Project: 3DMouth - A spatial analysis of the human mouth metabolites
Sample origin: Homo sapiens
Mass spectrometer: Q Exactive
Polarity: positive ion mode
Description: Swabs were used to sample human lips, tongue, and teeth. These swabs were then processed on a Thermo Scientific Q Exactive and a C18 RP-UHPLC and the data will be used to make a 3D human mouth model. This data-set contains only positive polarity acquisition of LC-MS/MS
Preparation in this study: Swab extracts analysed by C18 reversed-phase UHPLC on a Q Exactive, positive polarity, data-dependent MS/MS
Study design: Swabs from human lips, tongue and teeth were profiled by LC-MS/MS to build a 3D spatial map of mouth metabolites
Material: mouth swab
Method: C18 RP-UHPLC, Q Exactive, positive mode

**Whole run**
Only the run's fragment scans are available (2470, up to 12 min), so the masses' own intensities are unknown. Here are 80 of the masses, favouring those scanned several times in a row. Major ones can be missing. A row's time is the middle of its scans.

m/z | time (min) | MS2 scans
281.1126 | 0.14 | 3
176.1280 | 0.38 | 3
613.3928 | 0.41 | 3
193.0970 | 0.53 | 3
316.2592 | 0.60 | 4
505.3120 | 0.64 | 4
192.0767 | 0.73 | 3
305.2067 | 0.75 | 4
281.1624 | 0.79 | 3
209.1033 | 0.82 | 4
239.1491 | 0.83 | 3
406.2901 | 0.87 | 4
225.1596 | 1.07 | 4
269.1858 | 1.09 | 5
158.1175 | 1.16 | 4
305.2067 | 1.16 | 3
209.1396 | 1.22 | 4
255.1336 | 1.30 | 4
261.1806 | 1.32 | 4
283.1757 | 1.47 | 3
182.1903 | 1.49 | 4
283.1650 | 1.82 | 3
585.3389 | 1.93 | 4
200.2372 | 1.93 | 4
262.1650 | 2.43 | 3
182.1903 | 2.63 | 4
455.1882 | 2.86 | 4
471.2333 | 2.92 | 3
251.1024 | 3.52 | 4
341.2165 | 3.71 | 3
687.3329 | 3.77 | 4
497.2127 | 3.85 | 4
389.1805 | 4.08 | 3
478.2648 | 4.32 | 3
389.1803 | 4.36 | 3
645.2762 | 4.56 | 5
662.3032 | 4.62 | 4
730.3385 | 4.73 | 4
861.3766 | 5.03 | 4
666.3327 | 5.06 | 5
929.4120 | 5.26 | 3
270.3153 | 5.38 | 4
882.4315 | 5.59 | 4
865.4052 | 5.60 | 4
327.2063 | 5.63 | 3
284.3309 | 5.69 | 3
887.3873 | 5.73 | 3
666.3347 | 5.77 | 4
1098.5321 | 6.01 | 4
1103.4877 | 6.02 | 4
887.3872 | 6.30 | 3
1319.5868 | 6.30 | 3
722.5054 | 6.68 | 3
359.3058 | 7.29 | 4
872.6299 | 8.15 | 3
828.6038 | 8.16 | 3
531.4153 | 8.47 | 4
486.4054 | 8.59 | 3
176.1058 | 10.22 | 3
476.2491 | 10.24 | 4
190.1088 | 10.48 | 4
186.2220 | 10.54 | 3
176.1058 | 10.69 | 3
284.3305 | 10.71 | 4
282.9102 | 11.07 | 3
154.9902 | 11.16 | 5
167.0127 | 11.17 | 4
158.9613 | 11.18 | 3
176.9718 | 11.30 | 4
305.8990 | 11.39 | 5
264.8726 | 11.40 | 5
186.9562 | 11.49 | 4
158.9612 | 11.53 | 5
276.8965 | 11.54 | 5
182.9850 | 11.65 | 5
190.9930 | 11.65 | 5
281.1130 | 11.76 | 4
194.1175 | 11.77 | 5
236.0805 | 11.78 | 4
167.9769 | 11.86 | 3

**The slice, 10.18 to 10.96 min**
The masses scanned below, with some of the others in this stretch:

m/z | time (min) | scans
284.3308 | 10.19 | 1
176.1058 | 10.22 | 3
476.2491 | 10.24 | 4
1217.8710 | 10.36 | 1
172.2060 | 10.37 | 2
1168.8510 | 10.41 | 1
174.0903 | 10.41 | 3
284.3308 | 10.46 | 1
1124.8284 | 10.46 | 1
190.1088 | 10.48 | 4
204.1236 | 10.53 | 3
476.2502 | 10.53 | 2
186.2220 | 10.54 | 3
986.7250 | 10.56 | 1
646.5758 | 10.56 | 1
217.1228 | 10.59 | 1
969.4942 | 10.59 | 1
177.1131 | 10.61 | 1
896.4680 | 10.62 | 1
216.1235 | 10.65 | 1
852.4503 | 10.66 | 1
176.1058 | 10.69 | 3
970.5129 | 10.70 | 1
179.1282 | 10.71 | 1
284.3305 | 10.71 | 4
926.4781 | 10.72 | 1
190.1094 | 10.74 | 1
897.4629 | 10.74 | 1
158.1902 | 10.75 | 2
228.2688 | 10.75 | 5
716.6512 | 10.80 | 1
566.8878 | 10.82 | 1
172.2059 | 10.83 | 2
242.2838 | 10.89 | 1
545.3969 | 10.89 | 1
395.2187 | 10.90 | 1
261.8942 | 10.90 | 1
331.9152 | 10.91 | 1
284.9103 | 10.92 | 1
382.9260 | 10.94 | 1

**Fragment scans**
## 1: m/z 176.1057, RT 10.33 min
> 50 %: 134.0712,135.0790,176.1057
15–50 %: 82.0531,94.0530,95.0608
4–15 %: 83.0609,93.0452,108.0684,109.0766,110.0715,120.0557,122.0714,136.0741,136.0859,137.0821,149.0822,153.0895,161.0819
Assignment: By mass alone: 134.0712 C7H8N3+, 122.0714 C6H8N3+, 120.0557 C6H6N3+.

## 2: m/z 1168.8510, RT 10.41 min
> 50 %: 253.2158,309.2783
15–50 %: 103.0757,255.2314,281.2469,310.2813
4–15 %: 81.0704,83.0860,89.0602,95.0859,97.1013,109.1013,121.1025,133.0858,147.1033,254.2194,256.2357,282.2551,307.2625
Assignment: By mass alone: 109.1013 C8H13+, 95.0859 C7H11+, 89.0602 C4H9O2+, 83.0860 C6H11+, 81.0704 C6H9+.

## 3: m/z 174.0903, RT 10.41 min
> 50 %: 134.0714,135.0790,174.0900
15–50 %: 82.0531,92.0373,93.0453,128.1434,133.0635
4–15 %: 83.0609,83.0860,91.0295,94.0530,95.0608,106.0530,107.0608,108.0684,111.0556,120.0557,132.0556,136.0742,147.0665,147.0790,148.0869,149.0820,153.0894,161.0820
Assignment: By mass alone: 134.0714 C7H8N3+, 132.0556 C7H6N3+, 120.0557 C6H6N3+, 107.0608 C6H7N2+, 83.0860 C6H11+.

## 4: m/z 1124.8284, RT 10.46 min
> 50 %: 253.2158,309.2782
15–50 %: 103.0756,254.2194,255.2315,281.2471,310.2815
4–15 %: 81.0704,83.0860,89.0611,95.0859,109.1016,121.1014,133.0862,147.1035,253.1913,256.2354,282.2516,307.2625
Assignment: By mass alone: 109.1016 C8H13+, 95.0859 C7H11+, 83.0860 C6H11+, 81.0704 C6H9+.

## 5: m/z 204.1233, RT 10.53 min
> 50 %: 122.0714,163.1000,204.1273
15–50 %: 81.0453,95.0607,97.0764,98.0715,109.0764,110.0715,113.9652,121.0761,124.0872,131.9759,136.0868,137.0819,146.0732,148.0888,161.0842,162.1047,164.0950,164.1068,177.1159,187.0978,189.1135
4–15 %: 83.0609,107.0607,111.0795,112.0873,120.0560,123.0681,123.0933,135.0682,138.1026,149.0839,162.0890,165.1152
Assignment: Mass differences fit NH3 to 187.0978. By mass alone: 138.1026 C7H12N3+, 136.0868 C7H10N3+, 122.0714 C6H8N3+, 121.0761 C7H9N2+, 109.0764 C6H9N2+, 107.0607 C6H7N2+, 97.0764 C5H9N2+, 95.0607 C5H7N2+, 83.0609 C4H7N2+, 81.0453 C4H5N2+.

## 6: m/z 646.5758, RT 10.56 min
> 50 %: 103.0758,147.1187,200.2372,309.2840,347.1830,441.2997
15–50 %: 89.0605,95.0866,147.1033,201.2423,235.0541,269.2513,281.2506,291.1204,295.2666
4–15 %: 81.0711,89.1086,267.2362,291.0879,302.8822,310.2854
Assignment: Tentative composition C41H76NO4+. This scan alone may not settle the call.

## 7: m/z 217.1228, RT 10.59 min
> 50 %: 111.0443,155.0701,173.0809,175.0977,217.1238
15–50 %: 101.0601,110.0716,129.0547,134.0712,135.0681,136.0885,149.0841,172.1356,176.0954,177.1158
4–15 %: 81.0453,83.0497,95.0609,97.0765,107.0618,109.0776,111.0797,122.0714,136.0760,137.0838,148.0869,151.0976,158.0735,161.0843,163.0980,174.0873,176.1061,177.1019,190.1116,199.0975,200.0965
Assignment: Mass differences fit NH3 to 200.0965, HCN to 190.1116. By mass alone: 148.0869 C8H10N3+, 97.0765 C5H9N2+, 95.0609 C5H7N2+, 83.0497 C5H7O+, 81.0453 C4H5N2+.

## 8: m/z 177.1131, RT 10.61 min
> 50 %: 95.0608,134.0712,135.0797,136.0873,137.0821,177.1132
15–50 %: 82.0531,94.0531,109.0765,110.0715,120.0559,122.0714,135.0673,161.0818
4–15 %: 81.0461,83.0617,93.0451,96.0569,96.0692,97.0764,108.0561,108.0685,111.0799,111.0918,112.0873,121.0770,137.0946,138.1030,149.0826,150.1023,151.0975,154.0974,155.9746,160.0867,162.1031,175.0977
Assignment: Ion formula C9H13N4+; adduct and structure open. This scan alone may not settle the call. Estimated probability 0.97.
Peak formulas, by exact mass:
- 93.0451 C5H5N2+
- 94.0531 C5H6N2+•
- 95.0608 C5H7N2+
- 97.0764 C5H9N2+
- 108.0561 C5H6N3+
- 109.0765 C6H9N2+
- 110.0715 C5H8N3+
- 111.0918 C6H11N2+
- 112.0873 C5H10N3+
- 120.0559 C6H6N3+
- 121.0770 C7H9N2+
- 122.0714 C6H8N3+
- 134.0712 C7H8N3+
- 135.0673 C6H7N4+
- 135.0797 C7H9N3+•
- 136.0873 C7H10N3+
- 137.0821 C6H9N4+
- 137.0946 C7H11N3+•
- 138.1030 C7H12N3+
- 149.0826 C7H9N4+
- 150.1023 C8H12N3+
- 151.0975 C7H11N4+
- 160.0867 C9H10N3+
- 161.0818 C8H9N4+
- 177.1132 C9H13N4+ precursor

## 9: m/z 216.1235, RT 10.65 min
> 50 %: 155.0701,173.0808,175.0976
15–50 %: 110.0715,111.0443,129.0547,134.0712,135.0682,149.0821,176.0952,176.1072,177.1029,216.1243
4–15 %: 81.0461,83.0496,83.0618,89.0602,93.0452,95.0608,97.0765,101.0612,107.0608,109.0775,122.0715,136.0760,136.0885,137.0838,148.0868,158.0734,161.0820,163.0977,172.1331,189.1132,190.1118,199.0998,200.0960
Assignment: Tentative composition C11H14N5+. This spectrum alone may not be enough to confirm it.

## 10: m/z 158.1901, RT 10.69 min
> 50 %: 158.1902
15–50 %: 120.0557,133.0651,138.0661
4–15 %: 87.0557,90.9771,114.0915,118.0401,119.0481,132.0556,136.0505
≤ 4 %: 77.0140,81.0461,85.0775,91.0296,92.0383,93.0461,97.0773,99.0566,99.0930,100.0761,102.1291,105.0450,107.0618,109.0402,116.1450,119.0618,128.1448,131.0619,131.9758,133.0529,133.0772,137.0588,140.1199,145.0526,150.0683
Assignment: No confident match or formula.

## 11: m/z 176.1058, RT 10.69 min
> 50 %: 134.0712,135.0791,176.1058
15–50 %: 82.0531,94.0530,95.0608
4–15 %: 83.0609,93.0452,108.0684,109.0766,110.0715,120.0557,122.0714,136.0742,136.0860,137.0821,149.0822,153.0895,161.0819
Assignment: By mass alone: 134.0712 C7H8N3+, 122.0714 C6H8N3+, 120.0557 C6H6N3+.

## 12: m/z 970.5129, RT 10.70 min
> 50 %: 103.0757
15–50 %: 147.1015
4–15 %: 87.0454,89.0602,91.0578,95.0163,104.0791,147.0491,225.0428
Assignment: By mass alone: 103.0757 C5H11O2+, 89.0602 C4H9O2+.

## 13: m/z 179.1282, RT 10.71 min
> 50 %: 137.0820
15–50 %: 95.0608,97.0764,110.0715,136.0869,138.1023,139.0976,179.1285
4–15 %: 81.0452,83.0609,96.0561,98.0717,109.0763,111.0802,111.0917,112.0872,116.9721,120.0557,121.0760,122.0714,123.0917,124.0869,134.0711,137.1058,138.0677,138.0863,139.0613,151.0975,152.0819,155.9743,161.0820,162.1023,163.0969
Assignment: Tentative composition C9H15N4+. This scan alone may not settle the call. Estimated probability 0.86.
Peak formulas, by exact mass:
- 81.0452 C4H5N2+
- 83.0609 C4H7N2+
- 95.0608 C5H7N2+
- 96.0561 C4H6N3+
- 97.0764 C5H9N2+
- 98.0717 C4H8N3+
- 109.0763 C6H9N2+
- 110.0715 C5H8N3+
- 111.0917 C6H11N2+
- 112.0872 C5H10N3+
- 120.0557 C6H6N3+
- 121.0760 C7H9N2+
- 122.0714 C6H8N3+
- 123.0917 C7H11N2+
- 124.0869 C6H10N3+
- 134.0711 C7H8N3+
- 136.0869 C7H10N3+
- 137.0820 C6H9N4+
- 138.1023 C7H12N3+
- 139.0976 C6H11N4+
- 151.0975 C7H11N4+
- 162.1023 C9H12N3+
- 179.1285 C9H15N4+ precursor

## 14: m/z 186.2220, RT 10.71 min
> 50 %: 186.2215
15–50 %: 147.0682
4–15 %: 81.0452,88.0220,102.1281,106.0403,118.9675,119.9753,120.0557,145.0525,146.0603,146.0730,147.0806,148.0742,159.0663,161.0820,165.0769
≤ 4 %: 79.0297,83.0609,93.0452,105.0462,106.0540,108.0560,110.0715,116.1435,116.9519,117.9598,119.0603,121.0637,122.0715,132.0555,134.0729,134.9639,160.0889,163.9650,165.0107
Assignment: Tentative composition C12H28N+. May be an in-source fragment.

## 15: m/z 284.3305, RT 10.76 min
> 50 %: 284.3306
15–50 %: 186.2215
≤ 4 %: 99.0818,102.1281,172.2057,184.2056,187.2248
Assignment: Tentative composition C19H42N+. This scan alone may not settle the call. Estimated probability 0.80.
Peak formulas, by exact mass:
- 102.1281 C6H16N+
- 172.2057 C11H26N+
- 184.2056 C12H26N+
- 186.2215 C12H28N+
- 284.3306 C19H42N+ precursor

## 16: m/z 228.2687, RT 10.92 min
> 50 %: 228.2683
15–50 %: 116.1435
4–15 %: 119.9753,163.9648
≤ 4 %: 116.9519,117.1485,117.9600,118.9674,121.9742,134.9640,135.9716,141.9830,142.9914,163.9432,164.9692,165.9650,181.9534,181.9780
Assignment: Tentative composition C15H34N+. This scan alone may not settle the call.

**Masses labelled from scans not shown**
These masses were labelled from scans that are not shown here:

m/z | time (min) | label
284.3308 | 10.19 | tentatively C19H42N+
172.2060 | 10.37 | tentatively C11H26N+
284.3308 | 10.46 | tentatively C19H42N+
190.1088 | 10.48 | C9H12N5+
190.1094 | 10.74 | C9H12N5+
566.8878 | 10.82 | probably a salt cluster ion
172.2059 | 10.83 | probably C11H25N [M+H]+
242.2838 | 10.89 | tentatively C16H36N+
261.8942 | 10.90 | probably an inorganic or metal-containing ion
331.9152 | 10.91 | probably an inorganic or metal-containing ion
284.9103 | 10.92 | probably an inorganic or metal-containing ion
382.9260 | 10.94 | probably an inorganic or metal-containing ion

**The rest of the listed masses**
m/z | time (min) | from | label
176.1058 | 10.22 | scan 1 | unknown
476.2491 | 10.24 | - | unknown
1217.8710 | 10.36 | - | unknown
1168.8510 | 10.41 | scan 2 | unknown
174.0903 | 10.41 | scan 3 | unknown
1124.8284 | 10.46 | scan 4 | unknown
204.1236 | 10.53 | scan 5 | unknown
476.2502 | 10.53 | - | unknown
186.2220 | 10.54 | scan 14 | tentatively C12H28N+
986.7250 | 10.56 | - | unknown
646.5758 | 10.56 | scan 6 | tentatively C41H76NO4+
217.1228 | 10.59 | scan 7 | unknown
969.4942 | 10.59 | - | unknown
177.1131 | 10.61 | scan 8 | probably C9H13N4+
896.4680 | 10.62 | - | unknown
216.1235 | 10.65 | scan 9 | tentatively C11H14N5+
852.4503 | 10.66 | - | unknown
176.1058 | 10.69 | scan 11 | unknown
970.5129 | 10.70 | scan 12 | unknown
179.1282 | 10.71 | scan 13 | tentatively C9H15N4+
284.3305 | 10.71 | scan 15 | tentatively C19H42N+
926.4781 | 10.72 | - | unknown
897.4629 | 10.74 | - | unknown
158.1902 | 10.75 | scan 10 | unknown
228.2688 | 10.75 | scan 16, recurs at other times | tentatively C15H34N+ (perhaps background, or a peak's tail)
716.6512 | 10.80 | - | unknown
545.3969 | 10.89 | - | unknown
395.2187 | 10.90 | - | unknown